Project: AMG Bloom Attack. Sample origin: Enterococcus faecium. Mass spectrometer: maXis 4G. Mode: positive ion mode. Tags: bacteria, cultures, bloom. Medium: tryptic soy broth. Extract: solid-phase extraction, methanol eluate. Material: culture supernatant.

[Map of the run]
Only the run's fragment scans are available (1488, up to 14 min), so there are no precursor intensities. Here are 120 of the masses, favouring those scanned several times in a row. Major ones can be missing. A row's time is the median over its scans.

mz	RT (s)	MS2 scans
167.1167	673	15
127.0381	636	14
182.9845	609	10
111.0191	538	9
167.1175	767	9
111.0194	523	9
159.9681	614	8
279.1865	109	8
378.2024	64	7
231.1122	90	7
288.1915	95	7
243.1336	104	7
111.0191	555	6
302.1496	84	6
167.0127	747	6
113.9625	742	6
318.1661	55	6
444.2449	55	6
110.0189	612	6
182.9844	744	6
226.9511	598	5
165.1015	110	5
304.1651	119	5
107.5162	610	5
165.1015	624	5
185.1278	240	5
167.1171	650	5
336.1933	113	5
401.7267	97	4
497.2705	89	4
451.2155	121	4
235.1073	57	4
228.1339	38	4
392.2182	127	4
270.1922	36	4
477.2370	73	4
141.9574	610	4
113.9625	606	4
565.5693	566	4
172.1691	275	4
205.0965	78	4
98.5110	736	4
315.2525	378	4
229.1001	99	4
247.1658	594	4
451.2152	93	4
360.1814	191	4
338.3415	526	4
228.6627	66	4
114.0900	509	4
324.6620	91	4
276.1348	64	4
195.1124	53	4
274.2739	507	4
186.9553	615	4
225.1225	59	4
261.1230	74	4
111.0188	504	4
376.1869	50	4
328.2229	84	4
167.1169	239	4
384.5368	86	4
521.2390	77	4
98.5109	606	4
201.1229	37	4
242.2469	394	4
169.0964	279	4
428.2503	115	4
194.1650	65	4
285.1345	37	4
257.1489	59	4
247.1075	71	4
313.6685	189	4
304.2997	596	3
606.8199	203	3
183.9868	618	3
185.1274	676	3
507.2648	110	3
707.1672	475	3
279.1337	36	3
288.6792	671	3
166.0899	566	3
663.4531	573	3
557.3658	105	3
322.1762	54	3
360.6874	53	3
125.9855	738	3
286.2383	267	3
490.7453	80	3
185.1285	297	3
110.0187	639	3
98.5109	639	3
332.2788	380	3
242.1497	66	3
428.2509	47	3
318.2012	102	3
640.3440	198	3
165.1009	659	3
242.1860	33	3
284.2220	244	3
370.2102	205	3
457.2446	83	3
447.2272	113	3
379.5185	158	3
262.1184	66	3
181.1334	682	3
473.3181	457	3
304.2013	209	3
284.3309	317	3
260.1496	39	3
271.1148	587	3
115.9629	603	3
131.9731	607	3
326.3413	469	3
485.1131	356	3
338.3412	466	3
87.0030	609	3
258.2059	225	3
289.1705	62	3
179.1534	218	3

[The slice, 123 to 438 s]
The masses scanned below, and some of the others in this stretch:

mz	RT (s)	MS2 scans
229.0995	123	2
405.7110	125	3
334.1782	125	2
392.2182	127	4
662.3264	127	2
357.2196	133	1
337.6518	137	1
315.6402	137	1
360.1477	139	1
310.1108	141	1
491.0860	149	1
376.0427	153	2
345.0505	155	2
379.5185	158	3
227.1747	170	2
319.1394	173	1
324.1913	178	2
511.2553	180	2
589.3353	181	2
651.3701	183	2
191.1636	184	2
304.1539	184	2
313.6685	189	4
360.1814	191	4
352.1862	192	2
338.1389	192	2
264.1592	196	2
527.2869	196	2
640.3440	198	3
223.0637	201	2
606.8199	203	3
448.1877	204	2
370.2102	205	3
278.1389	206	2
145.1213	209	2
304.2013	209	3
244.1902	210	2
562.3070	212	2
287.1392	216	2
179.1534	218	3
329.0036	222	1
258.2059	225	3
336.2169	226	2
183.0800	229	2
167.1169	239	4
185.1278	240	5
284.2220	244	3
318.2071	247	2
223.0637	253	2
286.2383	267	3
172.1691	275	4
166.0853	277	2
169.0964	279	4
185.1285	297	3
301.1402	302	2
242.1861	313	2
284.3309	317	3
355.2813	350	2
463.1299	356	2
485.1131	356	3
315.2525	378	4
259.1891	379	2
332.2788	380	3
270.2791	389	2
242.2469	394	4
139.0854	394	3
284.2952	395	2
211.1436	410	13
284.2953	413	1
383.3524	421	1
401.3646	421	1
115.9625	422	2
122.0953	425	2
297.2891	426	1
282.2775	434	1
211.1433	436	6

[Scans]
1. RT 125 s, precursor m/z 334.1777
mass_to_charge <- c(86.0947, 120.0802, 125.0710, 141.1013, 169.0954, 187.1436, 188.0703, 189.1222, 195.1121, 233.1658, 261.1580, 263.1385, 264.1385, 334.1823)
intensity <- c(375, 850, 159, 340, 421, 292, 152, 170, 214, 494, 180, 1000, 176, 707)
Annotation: Fragments with one fitting formula: 141.1013 C7H13N2O+, 120.0802 C8H10N+. Possible markers: 120.0802 (phenylalanine immonium).

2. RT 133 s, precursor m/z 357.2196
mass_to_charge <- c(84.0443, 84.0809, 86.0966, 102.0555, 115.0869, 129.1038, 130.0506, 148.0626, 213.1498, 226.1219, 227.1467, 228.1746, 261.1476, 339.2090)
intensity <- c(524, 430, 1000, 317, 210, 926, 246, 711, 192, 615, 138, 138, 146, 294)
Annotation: Losses from the precursor: C5H7NO3 to 228.1746. Fragments with one fitting formula: 86.0966 C5H12N+, 84.0809 C5H10N+, 84.0443 C4H6NO+. Possible markers: 86.0966 (leucine or isoleucine immonium), 84.0809 (lysine or pipecolate immonium), 84.0443 (glutamate or glutamine fragment).

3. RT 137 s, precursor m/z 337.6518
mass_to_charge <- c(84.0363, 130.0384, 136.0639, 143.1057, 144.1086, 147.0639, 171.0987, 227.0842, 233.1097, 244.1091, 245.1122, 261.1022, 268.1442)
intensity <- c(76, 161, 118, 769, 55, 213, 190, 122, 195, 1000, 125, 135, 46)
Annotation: Fragments with one fitting formula: 130.0384 C7H4N3+.

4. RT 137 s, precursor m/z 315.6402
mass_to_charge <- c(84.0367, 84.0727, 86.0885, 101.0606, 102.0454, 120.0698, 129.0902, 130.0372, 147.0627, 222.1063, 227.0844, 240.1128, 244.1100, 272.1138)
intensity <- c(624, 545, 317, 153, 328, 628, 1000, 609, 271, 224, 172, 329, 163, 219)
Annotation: Unknown.

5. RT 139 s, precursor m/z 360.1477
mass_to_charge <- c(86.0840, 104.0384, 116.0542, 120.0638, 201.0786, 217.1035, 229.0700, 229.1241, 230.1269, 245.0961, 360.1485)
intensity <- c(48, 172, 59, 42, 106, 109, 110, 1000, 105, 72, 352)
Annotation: No annotation.

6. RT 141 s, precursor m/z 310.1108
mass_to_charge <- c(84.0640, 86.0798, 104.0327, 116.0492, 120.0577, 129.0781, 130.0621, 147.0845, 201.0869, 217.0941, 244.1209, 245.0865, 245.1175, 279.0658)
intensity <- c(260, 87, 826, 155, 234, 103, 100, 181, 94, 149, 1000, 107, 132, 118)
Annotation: Fragments with one fitting formula: 116.0492 C8H6N+, 104.0327 C3H6NO3+.

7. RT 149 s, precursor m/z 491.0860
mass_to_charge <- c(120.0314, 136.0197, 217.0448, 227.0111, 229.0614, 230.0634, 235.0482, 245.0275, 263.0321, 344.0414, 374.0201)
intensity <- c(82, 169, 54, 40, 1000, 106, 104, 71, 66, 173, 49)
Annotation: Ranked ion formulas (unconfirmed): C20H19N4O9S+ 0.09.

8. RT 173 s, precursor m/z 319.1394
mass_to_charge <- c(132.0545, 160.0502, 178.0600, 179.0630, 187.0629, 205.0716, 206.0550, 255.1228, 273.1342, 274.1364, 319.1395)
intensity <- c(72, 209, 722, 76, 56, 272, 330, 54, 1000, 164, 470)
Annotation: Peaks explained: 255.1228 C14H15N4O+, 206.0550 C9H8N3O3+, 178.0600 C8H8N3O2+, 160.0502 C8H6N3O+, 132.0545 C7H6N3+. Likely formula C15H18N4O4 ([M+H]+, ion C15H19N4O4+). Estimated probability 0.98. Likely class: Carboxylic acids and derivatives.

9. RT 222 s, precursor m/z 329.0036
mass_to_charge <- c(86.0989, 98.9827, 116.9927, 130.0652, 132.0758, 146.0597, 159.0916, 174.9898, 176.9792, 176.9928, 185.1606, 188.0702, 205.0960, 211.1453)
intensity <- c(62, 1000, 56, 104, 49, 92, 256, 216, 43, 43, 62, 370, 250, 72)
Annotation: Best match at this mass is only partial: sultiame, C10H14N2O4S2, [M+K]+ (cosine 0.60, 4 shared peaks).

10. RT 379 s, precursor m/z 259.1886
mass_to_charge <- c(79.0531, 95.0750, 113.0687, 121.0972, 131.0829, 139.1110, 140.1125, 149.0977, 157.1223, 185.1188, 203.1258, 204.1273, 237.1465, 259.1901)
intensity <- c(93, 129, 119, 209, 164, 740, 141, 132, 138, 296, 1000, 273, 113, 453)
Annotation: Losses from the precursor: C4H8 to 203.1258. Likely formula C14H26O4 ([M+H]+, ion C14H27O4+). Estimated probability 0.84. Likely class: Fatty Acyls. This scan alone may not settle the call.

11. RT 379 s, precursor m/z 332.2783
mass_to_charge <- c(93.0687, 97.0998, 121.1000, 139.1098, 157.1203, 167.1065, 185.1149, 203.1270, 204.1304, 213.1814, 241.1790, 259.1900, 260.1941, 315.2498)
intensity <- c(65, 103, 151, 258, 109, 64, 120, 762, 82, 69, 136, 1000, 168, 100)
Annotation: Ion formula C18H38NO4+; adduct and structure open. This scan alone may not settle the call.

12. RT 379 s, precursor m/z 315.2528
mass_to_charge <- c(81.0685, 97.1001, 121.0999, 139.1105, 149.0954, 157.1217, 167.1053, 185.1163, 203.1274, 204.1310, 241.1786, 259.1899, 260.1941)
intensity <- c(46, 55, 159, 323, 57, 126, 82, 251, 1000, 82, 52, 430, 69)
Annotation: The precursor loses C4H8 (butene) to 259.1899. Neutral formula C18H34O4 ([M+H]+); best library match Dibutyl sebacate, SMILES CCCCOC(=O)CCCCCCCCC(=O)OCCCC. (Lipids and lipid-like molecules > Fatty Acyls)

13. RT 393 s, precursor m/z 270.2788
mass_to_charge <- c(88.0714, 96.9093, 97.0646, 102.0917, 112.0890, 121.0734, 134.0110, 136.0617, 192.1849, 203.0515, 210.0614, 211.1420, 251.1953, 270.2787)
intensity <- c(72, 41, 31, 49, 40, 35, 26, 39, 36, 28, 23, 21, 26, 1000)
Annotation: Ion formula probably C17H36NO+.

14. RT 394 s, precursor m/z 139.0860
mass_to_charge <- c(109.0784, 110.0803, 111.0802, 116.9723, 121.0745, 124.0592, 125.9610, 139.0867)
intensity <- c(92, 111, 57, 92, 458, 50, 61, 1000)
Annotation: Losses from the precursor: H2O to 121.0745. Ion formula probably C7H11N2O+. This scan alone may not settle the call.

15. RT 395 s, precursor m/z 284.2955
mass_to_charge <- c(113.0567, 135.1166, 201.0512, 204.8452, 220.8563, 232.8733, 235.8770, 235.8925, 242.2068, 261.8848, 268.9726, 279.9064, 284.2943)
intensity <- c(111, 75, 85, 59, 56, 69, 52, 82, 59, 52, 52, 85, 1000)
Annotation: Ion formula C18H38NO+; adduct and structure open. This scan alone may not settle the call.

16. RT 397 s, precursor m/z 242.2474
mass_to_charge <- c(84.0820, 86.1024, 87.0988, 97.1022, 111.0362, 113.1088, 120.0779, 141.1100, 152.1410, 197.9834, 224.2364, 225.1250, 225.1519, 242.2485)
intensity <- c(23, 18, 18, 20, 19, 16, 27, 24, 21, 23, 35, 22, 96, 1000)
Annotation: Losses from the precursor: H2O to 224.2364.

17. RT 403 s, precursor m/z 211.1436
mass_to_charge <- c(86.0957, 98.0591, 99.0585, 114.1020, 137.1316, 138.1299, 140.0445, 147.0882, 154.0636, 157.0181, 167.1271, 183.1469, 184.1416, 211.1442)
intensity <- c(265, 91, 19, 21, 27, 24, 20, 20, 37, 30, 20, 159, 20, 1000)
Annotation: Losses from the precursor: CO to 183.1469. Fragments with one fitting formula: 137.1316 C10H17+, 86.0957 C5H12N+. Possible markers: 86.0957 (leucine or isoleucine immonium). Ranked ion formulas (unconfirmed): C11H19N2O2+ 0.48.

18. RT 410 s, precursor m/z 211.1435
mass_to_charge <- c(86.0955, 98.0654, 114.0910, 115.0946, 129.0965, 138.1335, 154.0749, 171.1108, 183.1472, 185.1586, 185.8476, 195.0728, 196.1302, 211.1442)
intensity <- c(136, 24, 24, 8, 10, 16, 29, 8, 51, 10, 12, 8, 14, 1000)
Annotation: Losses from the precursor: CO to 183.1472. Ranked ion formulas (unconfirmed): C11H19N2O2+ 0.68. Top candidate: [M+H]+ of C11H18N2O2. Under C11H19N2O2+: assigned ions: 183.1472 C10H19N2O+, 171.1108 C8H15N2O2+, 114.0910 C6H12NO+, 86.0955 C5H12N+.

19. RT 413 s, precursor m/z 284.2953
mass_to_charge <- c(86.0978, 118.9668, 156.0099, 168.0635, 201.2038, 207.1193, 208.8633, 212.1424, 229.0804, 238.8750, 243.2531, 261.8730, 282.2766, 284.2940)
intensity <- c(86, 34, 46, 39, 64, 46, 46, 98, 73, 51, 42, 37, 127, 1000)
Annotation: Ion formula probably C18H38NO+. This scan alone may not settle the call.

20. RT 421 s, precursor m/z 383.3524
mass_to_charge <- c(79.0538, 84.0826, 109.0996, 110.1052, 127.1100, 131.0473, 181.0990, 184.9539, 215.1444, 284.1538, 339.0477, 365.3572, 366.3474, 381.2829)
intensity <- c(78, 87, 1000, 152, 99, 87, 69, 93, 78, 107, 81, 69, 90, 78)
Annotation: Fragments: 127.1100 C8H15O+, 109.0996 C8H13+. Ion formula probably C24H47O3+. Estimated probability 0.69.

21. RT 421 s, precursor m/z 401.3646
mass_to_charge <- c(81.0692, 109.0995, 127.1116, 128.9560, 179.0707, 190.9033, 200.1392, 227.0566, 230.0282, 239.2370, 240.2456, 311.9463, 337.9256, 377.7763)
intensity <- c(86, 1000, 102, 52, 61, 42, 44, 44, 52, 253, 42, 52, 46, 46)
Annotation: Fragments with one fitting formula: 127.1116 C8H15O+, 109.0995 C8H13+, 81.0692 C6H9+.

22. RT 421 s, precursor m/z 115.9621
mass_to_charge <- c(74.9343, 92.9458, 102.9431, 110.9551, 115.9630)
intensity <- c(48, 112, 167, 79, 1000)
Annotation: Likely inorganic or metal-containing ion. Estimated probability 0.80.

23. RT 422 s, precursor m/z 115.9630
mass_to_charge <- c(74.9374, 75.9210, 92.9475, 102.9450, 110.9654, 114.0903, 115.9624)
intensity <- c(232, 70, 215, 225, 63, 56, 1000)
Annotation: Likely inorganic or metal-containing ion. This scan alone may not settle the call. Estimated probability 0.70.

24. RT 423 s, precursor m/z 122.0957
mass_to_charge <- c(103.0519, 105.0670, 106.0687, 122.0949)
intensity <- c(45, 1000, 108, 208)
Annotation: Ion formula probably C8H12N+. This scan alone may not settle the call.

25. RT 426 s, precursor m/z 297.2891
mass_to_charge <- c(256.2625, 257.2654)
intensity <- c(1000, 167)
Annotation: Ranked ion formulas (unconfirmed): C18H37N2O+ 0.56. Top candidate: [M+H]+ of C18H36N2O.

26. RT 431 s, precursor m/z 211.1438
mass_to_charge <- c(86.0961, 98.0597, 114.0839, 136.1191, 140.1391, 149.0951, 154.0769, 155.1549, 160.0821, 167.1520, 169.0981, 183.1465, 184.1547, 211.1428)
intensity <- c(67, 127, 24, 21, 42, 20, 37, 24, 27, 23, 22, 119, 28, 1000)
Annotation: Losses from the precursor: CO2 to 167.1520. Fragments: 149.0951 C10H13O+, 98.0597 C5H8NO+, 86.0961 C5H12N+. [M+H]+ of C11H18N2O2; a weak lead is Cyclo(proline-leucine), CC(C)CC1NC(=O)C2CCCN2C1=O or something close to it.

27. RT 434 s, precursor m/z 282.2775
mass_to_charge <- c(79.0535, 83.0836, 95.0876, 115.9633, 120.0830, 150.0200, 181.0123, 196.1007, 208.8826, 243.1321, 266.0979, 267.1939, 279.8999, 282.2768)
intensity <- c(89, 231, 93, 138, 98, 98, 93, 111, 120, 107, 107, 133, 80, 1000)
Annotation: Ion formula probably C18H36NO+. This scan alone may not settle the call.

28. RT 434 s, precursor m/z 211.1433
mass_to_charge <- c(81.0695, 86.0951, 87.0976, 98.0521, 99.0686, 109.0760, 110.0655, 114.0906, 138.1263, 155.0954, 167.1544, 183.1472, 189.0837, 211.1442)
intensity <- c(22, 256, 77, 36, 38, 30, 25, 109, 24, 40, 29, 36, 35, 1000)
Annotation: Losses from the precursor: CO to 183.1472. Fragments with one fitting formula: 138.1263 C9H16N+, 114.0906 C6H12NO+, 109.0760 C6H9N2+, 86.0951 C5H12N+, 81.0695 C6H9+. Possible markers: 86.0951 (leucine or isoleucine immonium).

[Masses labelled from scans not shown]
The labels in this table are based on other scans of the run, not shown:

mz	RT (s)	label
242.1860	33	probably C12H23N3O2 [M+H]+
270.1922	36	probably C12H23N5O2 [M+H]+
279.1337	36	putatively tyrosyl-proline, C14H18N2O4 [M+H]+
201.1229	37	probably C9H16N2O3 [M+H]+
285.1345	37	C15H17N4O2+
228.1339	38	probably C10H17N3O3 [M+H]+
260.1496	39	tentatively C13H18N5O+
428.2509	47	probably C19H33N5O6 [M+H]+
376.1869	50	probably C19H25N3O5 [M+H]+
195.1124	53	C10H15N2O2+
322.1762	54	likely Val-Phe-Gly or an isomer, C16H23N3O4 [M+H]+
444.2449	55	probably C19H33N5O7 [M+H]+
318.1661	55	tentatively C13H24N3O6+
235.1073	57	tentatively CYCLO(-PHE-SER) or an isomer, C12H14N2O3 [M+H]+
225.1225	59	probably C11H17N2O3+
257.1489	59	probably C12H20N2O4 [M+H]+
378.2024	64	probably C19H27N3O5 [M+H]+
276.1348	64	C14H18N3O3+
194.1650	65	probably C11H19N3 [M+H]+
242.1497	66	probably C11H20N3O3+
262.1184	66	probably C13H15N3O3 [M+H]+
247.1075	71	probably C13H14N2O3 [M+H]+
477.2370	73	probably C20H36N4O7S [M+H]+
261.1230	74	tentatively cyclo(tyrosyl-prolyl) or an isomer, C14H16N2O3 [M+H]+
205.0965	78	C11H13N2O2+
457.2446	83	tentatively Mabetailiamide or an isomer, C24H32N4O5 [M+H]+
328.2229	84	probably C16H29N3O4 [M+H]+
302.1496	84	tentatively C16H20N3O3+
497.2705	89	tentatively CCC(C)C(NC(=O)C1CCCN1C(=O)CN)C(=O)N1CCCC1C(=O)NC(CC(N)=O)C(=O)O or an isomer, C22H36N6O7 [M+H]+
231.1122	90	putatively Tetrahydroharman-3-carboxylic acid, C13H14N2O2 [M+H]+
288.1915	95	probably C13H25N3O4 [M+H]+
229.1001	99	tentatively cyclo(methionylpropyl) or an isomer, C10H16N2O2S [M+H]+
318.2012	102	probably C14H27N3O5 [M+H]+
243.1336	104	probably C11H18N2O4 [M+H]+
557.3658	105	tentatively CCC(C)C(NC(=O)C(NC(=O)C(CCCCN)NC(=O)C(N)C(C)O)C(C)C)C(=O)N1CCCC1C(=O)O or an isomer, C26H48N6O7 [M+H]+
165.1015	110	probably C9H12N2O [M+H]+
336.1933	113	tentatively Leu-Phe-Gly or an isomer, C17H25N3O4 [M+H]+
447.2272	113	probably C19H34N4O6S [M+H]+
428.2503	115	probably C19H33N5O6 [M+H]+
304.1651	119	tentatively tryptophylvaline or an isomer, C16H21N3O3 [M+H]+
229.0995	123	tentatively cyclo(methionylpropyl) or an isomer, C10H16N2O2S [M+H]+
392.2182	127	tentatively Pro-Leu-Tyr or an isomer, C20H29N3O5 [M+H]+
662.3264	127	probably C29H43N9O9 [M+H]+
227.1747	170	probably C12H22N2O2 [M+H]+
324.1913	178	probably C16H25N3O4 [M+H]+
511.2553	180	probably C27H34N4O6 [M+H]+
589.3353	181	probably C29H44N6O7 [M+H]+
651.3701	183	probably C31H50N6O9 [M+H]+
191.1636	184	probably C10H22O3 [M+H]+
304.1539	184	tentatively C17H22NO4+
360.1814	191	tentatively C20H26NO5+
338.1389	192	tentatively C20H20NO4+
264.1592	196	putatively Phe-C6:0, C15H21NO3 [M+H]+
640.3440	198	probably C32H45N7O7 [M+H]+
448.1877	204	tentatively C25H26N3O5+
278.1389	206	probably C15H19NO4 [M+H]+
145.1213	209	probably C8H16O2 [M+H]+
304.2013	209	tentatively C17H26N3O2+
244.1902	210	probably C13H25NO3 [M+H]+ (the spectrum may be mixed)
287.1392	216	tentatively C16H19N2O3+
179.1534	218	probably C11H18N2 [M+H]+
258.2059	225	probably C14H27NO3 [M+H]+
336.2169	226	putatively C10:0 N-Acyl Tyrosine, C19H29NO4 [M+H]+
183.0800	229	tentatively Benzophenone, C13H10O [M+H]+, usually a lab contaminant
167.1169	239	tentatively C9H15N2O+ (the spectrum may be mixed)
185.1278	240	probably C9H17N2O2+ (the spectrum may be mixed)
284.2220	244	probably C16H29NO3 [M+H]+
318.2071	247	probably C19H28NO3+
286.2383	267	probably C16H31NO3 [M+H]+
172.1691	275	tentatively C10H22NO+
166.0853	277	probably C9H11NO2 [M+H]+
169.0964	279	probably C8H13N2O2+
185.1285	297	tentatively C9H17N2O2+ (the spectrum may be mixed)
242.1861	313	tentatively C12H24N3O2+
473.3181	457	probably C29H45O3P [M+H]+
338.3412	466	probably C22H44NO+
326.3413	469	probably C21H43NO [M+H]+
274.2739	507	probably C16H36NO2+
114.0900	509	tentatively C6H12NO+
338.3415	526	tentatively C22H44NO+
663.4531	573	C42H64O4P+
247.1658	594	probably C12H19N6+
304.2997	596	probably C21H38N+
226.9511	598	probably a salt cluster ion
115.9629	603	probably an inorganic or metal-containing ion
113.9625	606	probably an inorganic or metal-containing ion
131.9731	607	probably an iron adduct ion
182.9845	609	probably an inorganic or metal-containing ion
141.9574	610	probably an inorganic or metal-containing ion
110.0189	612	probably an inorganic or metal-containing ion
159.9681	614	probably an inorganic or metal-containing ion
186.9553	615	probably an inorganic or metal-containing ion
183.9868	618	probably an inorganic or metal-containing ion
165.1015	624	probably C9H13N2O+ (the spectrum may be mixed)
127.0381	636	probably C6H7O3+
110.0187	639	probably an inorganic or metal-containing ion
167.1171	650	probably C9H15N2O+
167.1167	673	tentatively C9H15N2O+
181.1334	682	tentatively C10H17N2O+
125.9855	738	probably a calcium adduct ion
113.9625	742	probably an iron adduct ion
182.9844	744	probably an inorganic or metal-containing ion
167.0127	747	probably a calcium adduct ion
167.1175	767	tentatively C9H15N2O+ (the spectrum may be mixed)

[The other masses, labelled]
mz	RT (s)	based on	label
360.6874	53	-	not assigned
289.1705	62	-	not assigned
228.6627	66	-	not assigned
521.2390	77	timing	probably [2M+H]+ of the molecule that gives 261.1230 (tentatively cyclo(tyrosyl-prolyl) or an isomer)
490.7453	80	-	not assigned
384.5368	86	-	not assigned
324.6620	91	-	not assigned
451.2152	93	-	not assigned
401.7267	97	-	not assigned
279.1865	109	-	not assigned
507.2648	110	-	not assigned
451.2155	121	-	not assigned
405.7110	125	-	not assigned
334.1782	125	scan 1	not assigned
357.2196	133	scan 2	not assigned
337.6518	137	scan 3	not assigned
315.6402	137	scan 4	not assigned
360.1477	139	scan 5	not assigned
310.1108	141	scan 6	not assigned
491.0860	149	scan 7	not assigned
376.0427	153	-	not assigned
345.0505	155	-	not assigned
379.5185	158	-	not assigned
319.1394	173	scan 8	probably C15H18N4O4 [M+H]+
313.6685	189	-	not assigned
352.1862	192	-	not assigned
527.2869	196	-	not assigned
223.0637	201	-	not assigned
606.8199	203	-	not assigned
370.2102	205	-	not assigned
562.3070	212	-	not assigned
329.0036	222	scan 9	not assigned
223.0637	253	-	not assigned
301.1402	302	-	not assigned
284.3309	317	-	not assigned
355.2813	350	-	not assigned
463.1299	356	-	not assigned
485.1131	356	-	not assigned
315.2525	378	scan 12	putatively Dibutyl sebacate, C18H34O4 [M+H]+, usually a lab contaminant
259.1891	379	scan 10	probably C14H26O4 [M+H]+
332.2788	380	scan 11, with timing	probably [M+NH4]+ of the molecule that gives 315.2525 (putatively Dibutyl sebacate), usually a lab contaminant
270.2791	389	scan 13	tentatively C17H36NO+
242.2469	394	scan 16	not assigned
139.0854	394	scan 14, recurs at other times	tentatively C7H11N2O+ (perhaps background, or a peak's tail)
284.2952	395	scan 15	probably C18H38NO+
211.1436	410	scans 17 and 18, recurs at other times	not assigned (perhaps background, or a peak's tail)
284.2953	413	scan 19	tentatively C18H38NO+
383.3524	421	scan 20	tentatively C24H47O3+
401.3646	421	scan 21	not assigned
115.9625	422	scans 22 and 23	probably an inorganic or metal-containing ion
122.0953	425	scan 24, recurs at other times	tentatively C8H12N+ (perhaps background, or a peak's tail)
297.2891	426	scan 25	not assigned
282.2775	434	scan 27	tentatively C18H36NO+
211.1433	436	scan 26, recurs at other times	tentatively Cyclo(proline-leucine) or an isomer, C11H18N2O2 [M+H]+ (perhaps background, or a peak's tail)
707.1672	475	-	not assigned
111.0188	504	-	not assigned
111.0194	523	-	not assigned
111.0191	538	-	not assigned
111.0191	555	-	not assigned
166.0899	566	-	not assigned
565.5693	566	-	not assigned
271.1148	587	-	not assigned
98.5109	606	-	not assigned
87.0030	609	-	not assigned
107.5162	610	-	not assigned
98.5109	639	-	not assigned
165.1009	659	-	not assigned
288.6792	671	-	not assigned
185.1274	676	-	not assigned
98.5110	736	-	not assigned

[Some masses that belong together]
- At 74 s, 2 masses probably come from one molecule, tentatively cyclo(tyrosyl-prolyl) or an isomer (C14H16N2O3): 261.1230 [M+H]+ and 521.2390 [2M+H]+.
- At 378 s, 2 masses probably come from one molecule, putatively Dibutyl sebacate (C18H34O4), usually a lab contaminant: 315.2525 [M+H]+ and 332.2788 [M+NH4]+.